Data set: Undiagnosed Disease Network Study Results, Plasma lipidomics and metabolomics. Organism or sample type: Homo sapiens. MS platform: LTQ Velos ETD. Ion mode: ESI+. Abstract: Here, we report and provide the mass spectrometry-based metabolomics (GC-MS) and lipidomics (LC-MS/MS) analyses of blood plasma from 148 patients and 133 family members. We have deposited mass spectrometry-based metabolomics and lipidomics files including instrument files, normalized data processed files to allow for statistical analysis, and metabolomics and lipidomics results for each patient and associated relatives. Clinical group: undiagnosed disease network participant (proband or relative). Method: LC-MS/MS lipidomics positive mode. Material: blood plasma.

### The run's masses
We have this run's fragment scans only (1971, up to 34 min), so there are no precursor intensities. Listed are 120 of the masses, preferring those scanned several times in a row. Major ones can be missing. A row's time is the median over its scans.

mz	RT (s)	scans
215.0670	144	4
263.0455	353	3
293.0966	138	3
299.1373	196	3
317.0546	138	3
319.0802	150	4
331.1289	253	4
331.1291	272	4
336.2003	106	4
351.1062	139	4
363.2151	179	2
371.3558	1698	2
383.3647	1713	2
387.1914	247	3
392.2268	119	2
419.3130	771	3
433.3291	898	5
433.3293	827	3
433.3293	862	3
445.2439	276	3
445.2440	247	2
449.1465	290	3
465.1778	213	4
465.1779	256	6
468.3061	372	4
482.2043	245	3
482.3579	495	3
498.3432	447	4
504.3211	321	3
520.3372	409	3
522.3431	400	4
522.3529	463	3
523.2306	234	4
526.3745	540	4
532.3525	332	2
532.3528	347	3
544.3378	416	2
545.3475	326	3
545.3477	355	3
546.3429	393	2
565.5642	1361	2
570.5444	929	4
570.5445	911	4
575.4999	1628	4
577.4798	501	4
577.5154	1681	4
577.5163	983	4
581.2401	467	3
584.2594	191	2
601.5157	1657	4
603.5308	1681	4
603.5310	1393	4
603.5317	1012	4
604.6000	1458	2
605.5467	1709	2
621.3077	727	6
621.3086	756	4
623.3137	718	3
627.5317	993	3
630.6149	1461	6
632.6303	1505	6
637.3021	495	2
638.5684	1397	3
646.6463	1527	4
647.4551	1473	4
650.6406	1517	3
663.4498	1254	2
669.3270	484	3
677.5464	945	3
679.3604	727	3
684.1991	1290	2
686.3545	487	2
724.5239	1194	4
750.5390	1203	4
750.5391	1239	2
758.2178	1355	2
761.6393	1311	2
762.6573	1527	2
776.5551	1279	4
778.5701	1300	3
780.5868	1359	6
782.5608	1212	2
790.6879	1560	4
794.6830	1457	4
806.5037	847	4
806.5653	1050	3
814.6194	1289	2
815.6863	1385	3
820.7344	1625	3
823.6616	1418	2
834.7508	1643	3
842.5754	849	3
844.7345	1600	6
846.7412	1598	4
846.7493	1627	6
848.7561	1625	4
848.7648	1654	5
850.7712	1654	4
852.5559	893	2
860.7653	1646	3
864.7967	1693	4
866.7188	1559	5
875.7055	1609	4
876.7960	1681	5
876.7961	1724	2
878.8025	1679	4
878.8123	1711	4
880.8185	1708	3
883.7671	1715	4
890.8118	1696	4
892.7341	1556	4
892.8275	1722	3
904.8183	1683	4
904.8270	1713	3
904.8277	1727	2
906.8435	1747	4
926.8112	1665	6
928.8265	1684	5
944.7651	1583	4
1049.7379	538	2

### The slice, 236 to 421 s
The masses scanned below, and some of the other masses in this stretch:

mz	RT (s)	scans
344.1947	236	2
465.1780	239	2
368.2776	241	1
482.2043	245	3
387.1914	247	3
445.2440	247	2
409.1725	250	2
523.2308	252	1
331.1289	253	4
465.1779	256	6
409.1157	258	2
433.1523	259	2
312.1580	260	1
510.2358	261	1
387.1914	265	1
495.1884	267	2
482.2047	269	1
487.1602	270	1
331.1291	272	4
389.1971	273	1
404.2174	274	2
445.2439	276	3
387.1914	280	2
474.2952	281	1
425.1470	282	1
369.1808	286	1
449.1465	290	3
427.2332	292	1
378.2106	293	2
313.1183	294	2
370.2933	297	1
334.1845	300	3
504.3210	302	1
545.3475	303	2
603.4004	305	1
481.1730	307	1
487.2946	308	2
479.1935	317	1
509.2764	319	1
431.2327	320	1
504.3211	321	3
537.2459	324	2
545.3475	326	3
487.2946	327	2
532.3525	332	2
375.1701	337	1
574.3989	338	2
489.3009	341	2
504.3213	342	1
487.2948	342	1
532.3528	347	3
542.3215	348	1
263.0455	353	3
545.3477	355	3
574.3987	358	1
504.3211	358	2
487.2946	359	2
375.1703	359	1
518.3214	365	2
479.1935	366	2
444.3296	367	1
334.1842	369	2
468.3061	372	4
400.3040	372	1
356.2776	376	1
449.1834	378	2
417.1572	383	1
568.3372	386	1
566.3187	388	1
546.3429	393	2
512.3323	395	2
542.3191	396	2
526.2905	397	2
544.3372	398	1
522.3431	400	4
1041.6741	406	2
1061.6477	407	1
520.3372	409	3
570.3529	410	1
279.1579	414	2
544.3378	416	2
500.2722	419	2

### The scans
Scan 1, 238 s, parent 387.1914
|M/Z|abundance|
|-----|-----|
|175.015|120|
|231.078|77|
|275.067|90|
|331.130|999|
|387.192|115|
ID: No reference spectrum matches. Formula candidates: C19H32O6P+ 0.35. Neutral losses: C4H8 to 331.130.

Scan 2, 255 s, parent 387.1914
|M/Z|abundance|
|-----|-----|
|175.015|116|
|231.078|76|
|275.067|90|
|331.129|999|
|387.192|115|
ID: Tentative composition C21H32KO4+. Another ion of the same compound would help confirm this.
Assigned peaks:
  175.015: C8H8KO2+
  231.078: C12H16KO2+
  275.067: C13H16KO4+
  331.129: C17H24KO4+
  387.192: C21H32KO4+ (precursor)

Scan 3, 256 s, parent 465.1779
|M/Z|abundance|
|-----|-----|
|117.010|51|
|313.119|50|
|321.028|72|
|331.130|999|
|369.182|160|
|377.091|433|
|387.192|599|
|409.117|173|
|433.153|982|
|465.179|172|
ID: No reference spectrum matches. Formula candidates: C20H35O8P2+ 0.79. If right, neutral C20H34O8P2, [M+H]+. Under C20H35O8P2+: fragment formulas: 433.153 C19H31O7P2+, 409.117 C16H27O8P2+, 377.091 C15H23O7P2+, 369.182 C19H30O5P+, 321.028 C11H15O7P2+, 313.119 C15H22O5P+. Neutral losses: CH4O to 433.153, C4H8 to 409.117.

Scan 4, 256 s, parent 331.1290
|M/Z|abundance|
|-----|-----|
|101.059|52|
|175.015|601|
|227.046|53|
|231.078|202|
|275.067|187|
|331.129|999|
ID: Tentative composition C15H24O6P+.
Assigned peaks:
  101.059: C5H9O2+
  175.015: C6H8O4P+
  227.046: C10H12O4P+
  231.078: C10H16O4P+
  275.067: C11H16O6P+
  331.129: C15H24O6P+ (precursor)
Structure candidates for C15H23O6P [M+H]+, most likely first:
  CCCCOP(=O)(OCC1(CO)COC1)Oc1ccccc1 (in silico), p=0.15
  not listed, p=0.85

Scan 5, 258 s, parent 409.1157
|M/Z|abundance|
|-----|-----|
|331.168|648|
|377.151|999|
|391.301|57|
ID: Likely metal adduct ion. This scan alone may not settle the call.

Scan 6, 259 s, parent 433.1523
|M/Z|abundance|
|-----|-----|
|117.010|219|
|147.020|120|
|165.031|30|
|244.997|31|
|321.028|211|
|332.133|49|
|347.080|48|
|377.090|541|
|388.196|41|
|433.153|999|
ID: Tentative composition C19H31O7P2+.
Assigned peaks:
  147.020: C5H8O3P+
  165.031: C5H10O4P+
  244.997: C5H11O7P2+
  321.028: C11H15O7P2+
  347.080: C14H21O6P2+
  377.090: C15H23O7P2+
  433.153: C19H31O7P2+ (precursor)
Structure candidates for C19H30O7P2 [M+H]+, most likely first:
  CC(C)(C)c1ccc(OP2(=O)OCC3(COP(=O)(O)C3)CO2)c(C(C)(C)C)c1 (in silico), p=0.16
  not listed, p=0.84

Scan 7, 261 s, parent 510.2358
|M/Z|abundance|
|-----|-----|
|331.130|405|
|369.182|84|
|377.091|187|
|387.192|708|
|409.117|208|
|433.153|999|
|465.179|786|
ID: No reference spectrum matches. Formula candidates: C31H32N3O4+ 0.48. Neutral losses: C2H7N to 465.179.

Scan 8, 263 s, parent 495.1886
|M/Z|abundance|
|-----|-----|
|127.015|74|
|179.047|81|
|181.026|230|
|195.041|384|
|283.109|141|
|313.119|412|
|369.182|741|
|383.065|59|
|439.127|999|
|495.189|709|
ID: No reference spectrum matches. Formula candidates: C21H37O9P2+ 0.82. If right, neutral C21H36O9P2, [M+H]+. Under C21H37O9P2+: peaks explained: 439.127 C17H29O9P2+, 383.065 C13H21O9P2+, 369.182 C19H30O5P+, 313.119 C15H22O5P+, 283.109 C14H20O4P+, 195.041 C6H12O5P+, 181.026 C5H10O5P+, 179.047 C6H12O4P+, 127.015 C2H8O4P+. Neutral losses: C4H8 to 439.127.

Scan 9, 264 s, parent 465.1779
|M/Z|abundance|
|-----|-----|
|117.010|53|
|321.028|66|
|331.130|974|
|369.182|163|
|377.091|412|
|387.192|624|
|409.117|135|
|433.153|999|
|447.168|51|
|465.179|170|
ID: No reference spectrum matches. Formula candidates: C20H35O8P2+ 0.82. If right, neutral C20H34O8P2, [M+H]+. Under C20H35O8P2+: peaks explained: 447.168 C20H33O7P2+, 433.153 C19H31O7P2+, 409.117 C16H27O8P2+, 377.091 C15H23O7P2+, 369.182 C19H30O5P+, 321.028 C11H15O7P2+. Neutral losses: CH4O to 433.153, C4H8 to 409.117.

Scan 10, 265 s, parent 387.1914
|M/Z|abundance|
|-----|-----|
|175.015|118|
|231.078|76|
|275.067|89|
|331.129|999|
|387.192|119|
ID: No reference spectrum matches. Formula candidates: C19H32O6P+ 0.40. Neutral losses: C4H8 to 331.129.

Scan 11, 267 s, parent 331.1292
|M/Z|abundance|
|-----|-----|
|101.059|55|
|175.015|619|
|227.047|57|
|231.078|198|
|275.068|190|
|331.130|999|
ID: Tentative composition C15H24O6P+.
Assigned peaks:
  101.059: C5H9O2+
  175.015: C6H8O4P+
  227.047: C10H12O4P+
  231.078: C10H16O4P+
  275.068: C11H16O6P+
  331.130: C15H24O6P+ (precursor)
Structure candidates for C15H23O6P [M+H]+, most likely first:
  CCCCOP(=O)(OCC1(CO)COC1)Oc1ccccc1 (in silico), p=0.15
  not listed, p=0.85

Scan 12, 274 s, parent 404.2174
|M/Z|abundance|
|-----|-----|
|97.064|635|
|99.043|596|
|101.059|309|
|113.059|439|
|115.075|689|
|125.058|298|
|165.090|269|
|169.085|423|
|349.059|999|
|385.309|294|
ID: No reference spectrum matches. No formula scored well. By mass alone: 169.085 C9H13O3+, 115.075 C6H11O2+, 113.059 C6H9O2+, 99.043 C5H7O2+, 97.064 C6H9O+.

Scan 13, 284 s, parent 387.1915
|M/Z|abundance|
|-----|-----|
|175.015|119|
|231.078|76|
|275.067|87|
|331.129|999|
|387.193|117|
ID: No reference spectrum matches. Formula candidates: C19H32O6P+ 0.30. Neutral losses: C4H8 to 331.129.

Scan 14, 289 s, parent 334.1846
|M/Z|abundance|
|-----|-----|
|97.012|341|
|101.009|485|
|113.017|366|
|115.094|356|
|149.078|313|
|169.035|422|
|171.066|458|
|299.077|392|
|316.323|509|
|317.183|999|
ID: Ion formula C15H28NO7+; adduct and structure open. This scan alone may not settle the call. Some main peaks are unassigned, so the spectrum may be mixed.

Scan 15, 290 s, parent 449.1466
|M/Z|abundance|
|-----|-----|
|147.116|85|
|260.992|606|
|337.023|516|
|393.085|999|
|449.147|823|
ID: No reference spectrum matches. Formula candidates: C19H31O8P2+ 0.50; C24H27NaO5P+ 0.22. If right, neutral C19H30O8P2, [M+H]+. Under C19H31O8P2+: peaks explained: 393.085 C15H23O8P2+, 337.023 C11H15O8P2+, 260.992 C5H11O8P2+, 147.116 C11H15+. Neutral losses: C4H8 to 393.085.

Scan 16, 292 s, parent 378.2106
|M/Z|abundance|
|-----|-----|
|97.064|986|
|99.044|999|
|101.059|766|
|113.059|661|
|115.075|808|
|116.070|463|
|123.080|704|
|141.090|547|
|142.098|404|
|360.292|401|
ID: Tentative composition C17H32NO8+. This scan alone may not settle the call.
Assigned peaks:
  97.064: C6H9O+
  99.044: C5H7O2+
  101.059: C5H9O2+
  113.059: C6H9O2+
  115.075: C6H11O2+
  116.070: C5H10NO2+
  123.080: C8H11O+
  141.090: C8H13O2+

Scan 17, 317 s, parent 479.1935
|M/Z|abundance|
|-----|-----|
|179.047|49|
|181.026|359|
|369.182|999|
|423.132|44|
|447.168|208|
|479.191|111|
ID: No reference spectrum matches. Formula candidates: C21H37O8P2+ 0.24. Neutral losses: CH4O to 447.168.

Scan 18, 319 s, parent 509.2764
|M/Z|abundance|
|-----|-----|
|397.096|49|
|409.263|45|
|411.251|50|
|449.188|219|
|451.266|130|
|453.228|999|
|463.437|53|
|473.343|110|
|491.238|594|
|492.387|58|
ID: Ion formula C29H43NaO4P+; adduct and structure open. Another ion of the same compound would help confirm this.

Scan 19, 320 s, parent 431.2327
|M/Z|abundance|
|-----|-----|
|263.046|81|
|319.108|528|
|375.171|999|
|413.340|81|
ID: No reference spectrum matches. Formula candidates: C25H36O4P+ 0.26. Neutral losses: C4H8 to 375.171.

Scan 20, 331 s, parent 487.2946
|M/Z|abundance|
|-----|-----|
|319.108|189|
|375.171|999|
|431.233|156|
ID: [M+H]+ of C29H43O4P; best candidate, uncertain: CC(C)(C)c1cc2c(c(C(C)(C)C)c1)OP(=O)(O)Oc1c(cc(C(C)(C)C)cc1C(C)(C)C)C2.
Assigned peaks:
  319.108: C17H20O4P+
  375.171: C21H28O4P+
  431.233: C25H36O4P+
Structure candidates for C29H43O4P [M+H]+, most likely first:
  CC(C)(C)c1cc2c(c(C(C)(C)C)c1)OP(=O)(O)Oc1c(cc(C(C)(C)C)cc1C(C)(C)C)C2, p=0.54
  CC(C)(C)c1ccc2c(C(C)(C)C)c1Cc1c(C(C)(C)C)ccc(c1C(C)(C)C)OP(=O)(O)O2, p=0.04
  COP1(=O)Oc2c(cc(C(C)(C)C)cc2C(C)(C)C)-c2cc(C(C)(C)C)cc(C(C)(C)C)c2O1, p=0.04
  CC(C)(C)c1cc2c(c(C(C)(C)C)c1)Cc1c(cc(C(C)(C)C)cc1C(C)(C)C)OP(=O)(O)O2, p=0.04
  not listed, p=0.34

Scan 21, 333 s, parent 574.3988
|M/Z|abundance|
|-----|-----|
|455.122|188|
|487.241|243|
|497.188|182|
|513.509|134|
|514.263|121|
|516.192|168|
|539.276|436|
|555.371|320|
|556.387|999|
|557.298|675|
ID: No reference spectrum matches. No formula scored well.

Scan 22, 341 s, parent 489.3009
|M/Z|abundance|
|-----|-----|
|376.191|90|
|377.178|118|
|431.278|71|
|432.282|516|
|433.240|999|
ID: Tentative composition C29H44O4P+. The selected precursor is its M+2 isotope peak.

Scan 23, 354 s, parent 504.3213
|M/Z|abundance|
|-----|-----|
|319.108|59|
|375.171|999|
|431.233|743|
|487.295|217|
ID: Tentative composition C29H47NO4P+.
Assigned peaks:
  319.108: C17H20O4P+
  375.171: C21H28O4P+
  431.233: C25H36O4P+
  487.295: C29H44O4P+
Structure candidates for C29H43O4P [M+NH4]+, most likely first:
  CC(C)(C)c1cc2c(c(C(C)(C)C)c1)OP(=O)(O)Oc1c(cc(C(C)(C)C)cc1C(C)(C)C)C2, p=0.47
  not listed, p=0.53

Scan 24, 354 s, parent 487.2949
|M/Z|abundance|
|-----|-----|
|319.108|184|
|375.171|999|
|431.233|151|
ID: [M+H]+ of C29H43O4P; best candidate, uncertain: CC(C)(C)c1cc2c(c(C(C)(C)C)c1)OP(=O)(O)Oc1c(cc(C(C)(C)C)cc1C(C)(C)C)C2.
Assigned peaks:
  319.108: C17H20O4P+
  375.171: C21H28O4P+
  431.233: C25H36O4P+
Structure candidates for C29H43O4P [M+H]+, most likely first:
  CC(C)(C)c1cc2c(c(C(C)(C)C)c1)OP(=O)(O)Oc1c(cc(C(C)(C)C)cc1C(C)(C)C)C2, p=0.54
  CC(C)(C)c1ccc2c(C(C)(C)C)c1Cc1c(C(C)(C)C)ccc(c1C(C)(C)C)OP(=O)(O)O2, p=0.04
  COP1(=O)Oc2c(cc(C(C)(C)C)cc2C(C)(C)C)-c2cc(C(C)(C)C)cc(C(C)(C)C)c2O1, p=0.04
  CC(C)(C)c1cc2c(c(C(C)(C)C)c1)Cc1c(cc(C(C)(C)C)cc1C(C)(C)C)OP(=O)(O)O2, p=0.04
  not listed, p=0.34

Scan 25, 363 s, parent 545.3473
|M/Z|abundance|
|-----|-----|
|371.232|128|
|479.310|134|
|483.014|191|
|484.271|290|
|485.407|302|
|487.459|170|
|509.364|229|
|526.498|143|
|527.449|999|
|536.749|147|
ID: Tentative composition C31H50N2O4P+. Another ion of the same compound would help confirm this. Some main peaks are unassigned, so the spectrum may be mixed.

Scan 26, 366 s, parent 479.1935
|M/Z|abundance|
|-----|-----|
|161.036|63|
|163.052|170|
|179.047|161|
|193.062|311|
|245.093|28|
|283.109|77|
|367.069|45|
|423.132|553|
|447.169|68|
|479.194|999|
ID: Tentative composition C21H37O8P2+.
Assigned peaks:
  161.036: C6H10O3P+
  163.052: C6H12O3P+
  179.047: C6H12O4P+
  193.062: C7H14O4P+
  245.093: C11H18O4P+
  283.109: C14H20O4P+
  367.069: C13H21O8P2+
  423.132: C17H29O8P2+
  447.169: C20H33O7P2+
  479.194: C21H37O8P2+ (precursor)

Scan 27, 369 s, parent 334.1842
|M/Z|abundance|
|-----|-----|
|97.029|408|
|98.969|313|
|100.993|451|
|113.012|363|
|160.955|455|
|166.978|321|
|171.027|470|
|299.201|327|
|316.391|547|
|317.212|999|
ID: Ion formula C15H28NO7+; adduct and structure open. This scan alone may not settle the call. Some main peaks are unassigned, so the spectrum may be mixed.

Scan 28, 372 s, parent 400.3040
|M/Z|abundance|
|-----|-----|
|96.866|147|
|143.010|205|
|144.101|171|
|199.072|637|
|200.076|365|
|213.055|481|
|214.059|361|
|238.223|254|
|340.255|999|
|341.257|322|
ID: Tentative composition C22H42NO5+. This scan alone may not settle the call.

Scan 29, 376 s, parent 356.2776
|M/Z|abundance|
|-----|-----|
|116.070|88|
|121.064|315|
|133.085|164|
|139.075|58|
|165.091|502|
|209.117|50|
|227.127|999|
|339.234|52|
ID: [M+NH4]+ of C20H34O4; best candidate, uncertain: CC(C)(C)CC(C)(C)c1ccc(OCCOCCOCCO)cc1.
Assigned peaks:
  121.064: C8H9O+
  139.075: C8H11O2+
  165.091: C10H13O2+
  227.127: C12H19O4+
Structure candidates for C20H34O4 [M+NH4]+, most likely first:
  CC(C)(C)CC(C)(C)c1ccc(OCCOCCOCCO)cc1, p=0.64
  CCCCCC(C)(C)c1ccc(OCCOCCOCCO)cc1, p=0.06
  not listed, p=0.30

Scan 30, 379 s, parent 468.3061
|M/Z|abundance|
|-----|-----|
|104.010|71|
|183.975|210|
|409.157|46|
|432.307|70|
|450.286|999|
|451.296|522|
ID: Tentative composition C22H47NO7P+. Some main peaks are unassigned, so the spectrum may be mixed.

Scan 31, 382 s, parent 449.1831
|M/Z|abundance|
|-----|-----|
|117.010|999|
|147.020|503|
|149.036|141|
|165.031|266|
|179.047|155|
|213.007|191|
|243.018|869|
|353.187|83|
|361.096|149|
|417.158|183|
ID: Tentative composition C20H35O7P2+.
Assigned peaks:
  147.020: C5H8O3P+
  149.036: C5H10O3P+
  165.031: C5H10O4P+
  179.047: C6H12O4P+
  213.007: C5H11O5P2+
  243.018: C6H13O6P2+
  353.187: C19H30O4P+
  361.096: C15H23O6P2+
  417.158: C19H31O6P2+

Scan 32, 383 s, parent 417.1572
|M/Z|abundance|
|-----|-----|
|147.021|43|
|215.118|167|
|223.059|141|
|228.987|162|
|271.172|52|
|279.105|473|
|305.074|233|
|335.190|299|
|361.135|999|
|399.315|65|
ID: Tentative composition C19H31O6P2+. This scan alone may not settle the call.

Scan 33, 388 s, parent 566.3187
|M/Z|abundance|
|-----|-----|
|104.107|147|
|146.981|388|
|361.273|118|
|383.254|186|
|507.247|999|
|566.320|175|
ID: Likely the lipid LPC 20:4 (C28H50NO7P, [M+Na]+).
Assigned peaks:
  104.107: C5H14NO+
  146.981: C2H5NaO4P+
  361.273: C23H37O3+
  507.247: C25H41NaO7P+
  566.320: C28H50NNaO7P+ (precursor)

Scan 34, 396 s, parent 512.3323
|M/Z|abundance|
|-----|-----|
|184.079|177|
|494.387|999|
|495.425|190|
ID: Ion formula C24H51NO8P+; adduct and structure open. This scan alone may not settle the call. Some main peaks are unassigned, so the spectrum may be mixed.

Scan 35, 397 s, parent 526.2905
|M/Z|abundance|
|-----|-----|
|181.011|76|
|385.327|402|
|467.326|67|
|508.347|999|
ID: Ion formula C27H45NO7P+; adduct and structure open. This scan alone may not settle the call.

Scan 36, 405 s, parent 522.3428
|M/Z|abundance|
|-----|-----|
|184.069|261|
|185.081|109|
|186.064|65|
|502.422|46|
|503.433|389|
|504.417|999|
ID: Tentative composition C26H51NO7P+. The selected precursor is its M+2 isotope peak.

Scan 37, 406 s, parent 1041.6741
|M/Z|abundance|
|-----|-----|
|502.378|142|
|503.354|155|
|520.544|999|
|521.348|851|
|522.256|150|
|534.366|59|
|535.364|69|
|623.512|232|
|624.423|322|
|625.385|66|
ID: Tentative composition C52H101N2O14P2+. The selected precursor is its M+2 isotope peak.

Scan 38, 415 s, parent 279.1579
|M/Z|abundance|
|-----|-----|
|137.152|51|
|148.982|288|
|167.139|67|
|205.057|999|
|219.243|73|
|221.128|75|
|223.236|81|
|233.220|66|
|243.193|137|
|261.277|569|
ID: Ion formula C16H23O4+; adduct and structure open. This scan alone may not settle the call. Some main peaks are unassigned, so the spectrum may be mixed.

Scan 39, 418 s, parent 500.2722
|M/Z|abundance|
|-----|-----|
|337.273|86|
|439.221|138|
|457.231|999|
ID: A weak lead: LPE 18:2, C23H44NO7P, [M+Na]+.
Assigned peaks:
  337.273: C21H37O3+
  439.221: C21H37NaO6P+
  457.231: C21H39NaO7P+

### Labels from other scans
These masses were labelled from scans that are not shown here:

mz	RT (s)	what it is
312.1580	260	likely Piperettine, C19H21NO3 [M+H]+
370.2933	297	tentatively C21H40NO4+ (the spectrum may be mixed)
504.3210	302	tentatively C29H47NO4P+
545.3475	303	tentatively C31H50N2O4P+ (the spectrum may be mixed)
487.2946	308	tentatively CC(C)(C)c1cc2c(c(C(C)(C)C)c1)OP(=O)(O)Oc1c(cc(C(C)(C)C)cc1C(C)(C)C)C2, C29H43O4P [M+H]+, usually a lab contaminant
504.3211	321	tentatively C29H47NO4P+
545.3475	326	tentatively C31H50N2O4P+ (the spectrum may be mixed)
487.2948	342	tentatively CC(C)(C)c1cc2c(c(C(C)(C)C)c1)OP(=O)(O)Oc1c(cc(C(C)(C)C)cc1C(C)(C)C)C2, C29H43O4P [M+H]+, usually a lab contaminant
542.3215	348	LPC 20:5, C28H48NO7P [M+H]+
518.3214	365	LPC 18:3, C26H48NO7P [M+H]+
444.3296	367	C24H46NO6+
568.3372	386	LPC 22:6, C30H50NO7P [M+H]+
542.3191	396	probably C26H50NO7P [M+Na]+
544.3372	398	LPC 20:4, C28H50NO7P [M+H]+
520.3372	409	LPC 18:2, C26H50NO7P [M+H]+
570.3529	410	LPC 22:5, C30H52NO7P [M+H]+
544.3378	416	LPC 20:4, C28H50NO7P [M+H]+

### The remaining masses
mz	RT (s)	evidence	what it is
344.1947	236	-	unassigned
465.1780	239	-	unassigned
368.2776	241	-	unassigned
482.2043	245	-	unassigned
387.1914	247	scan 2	tentatively C21H32KO4+
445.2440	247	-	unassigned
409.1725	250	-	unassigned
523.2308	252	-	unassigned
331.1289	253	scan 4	tentatively C15H24O6P+
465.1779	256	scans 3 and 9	unassigned
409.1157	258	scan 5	probably a metal adduct ion
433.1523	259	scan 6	tentatively C19H31O7P2+
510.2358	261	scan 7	unassigned
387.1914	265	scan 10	unassigned
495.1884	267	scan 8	unassigned
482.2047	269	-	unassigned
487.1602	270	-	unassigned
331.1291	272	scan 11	tentatively C15H24O6P+
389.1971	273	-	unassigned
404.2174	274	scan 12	unassigned
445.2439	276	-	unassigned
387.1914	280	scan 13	unassigned
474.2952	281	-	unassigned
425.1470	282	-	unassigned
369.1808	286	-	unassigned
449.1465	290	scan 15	unassigned
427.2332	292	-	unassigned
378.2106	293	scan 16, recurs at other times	tentatively C17H32NO8+ (perhaps background, or a peak's tail)
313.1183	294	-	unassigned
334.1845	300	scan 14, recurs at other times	probably C15H28NO7+ (the spectrum may be mixed) (perhaps background, or a peak's tail)
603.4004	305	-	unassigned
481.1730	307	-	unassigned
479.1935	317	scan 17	unassigned
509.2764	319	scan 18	probably C29H43NaO4P+
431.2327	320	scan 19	unassigned
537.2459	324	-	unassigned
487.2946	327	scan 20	tentatively CC(C)(C)c1cc2c(c(C(C)(C)C)c1)OP(=O)(O)Oc1c(cc(C(C)(C)C)cc1C(C)(C)C)C2, C29H43O4P [M+H]+, usually a lab contaminant
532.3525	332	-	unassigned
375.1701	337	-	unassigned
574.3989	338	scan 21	unassigned
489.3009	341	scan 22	perhaps an isotope peak of C29H44O4P+
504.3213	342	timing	probably [M+NH4]+ of the molecule that gives 487.2948 (C29H43O4P), usually a lab contaminant
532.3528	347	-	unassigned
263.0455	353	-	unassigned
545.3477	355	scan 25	tentatively C31H50N2O4P+ (the spectrum may be mixed)
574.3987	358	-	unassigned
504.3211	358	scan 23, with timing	probably [M+NH4]+ of the molecule that gives 487.2946 (C29H43O4P), usually a lab contaminant
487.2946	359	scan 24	tentatively CC(C)(C)c1cc2c(c(C(C)(C)C)c1)OP(=O)(O)Oc1c(cc(C(C)(C)C)cc1C(C)(C)C)C2, C29H43O4P [M+H]+, usually a lab contaminant
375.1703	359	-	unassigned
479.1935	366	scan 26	tentatively C21H37O8P2+
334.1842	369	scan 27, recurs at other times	probably C15H28NO7+ (the spectrum may be mixed) (perhaps background, or a peak's tail)
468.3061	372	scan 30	tentatively C22H47NO7P+ (the spectrum may be mixed)
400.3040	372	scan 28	tentatively C22H42NO5+
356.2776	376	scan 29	tentatively CC(C)(C)CC(C)(C)c1ccc(OCCOCCOCCO)cc1, C20H34O4 [M+NH4]+, usually a lab contaminant
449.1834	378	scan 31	tentatively C20H35O7P2+
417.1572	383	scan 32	tentatively C19H31O6P2+
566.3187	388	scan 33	likely LPC 20:4, C28H50NO7P [M+Na]+
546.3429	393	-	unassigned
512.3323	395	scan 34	probably C24H51NO8P+ (the spectrum may be mixed)
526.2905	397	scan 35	probably C27H45NO7P+
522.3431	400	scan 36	perhaps an isotope peak of C26H51NO7P+
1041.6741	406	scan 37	perhaps an isotope peak of C52H101N2O14P2+
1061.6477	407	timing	probably [2M+Na]+ of the molecule that gives 520.3372 (LPC 18:2)
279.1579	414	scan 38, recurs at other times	probably C16H23O4+ (the spectrum may be mixed) (perhaps background, or a peak's tail)
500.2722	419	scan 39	tentatively LPE 18:2, C23H44NO7P [M+Na]+

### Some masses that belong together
- At 342 s, 2 masses probably come from one molecule, tentatively CC(C)(C)c1cc2c(c(C(C)(C)C)c1)OP(=O)(O)Oc1c(cc(C(C)(C)C)cc1C(C)(C)C)C2 (C29H43O4P), usually a lab contaminant: 487.2948 [M+H]+ and 504.3213 [M+NH4]+.
- At 359 s, 2 masses probably come from one molecule, tentatively CC(C)(C)c1cc2c(c(C(C)(C)C)c1)OP(=O)(O)Oc1c(cc(C(C)(C)C)cc1C(C)(C)C)C2 (C29H43O4P), usually a lab contaminant: 487.2946 [M+H]+ and 504.3211 [M+NH4]+.
- At 409 s, 2 masses probably come from one molecule, LPC 18:2 (C26H50NO7P): 520.3372 [M+H]+ and 1061.6477 [2M+Na]+.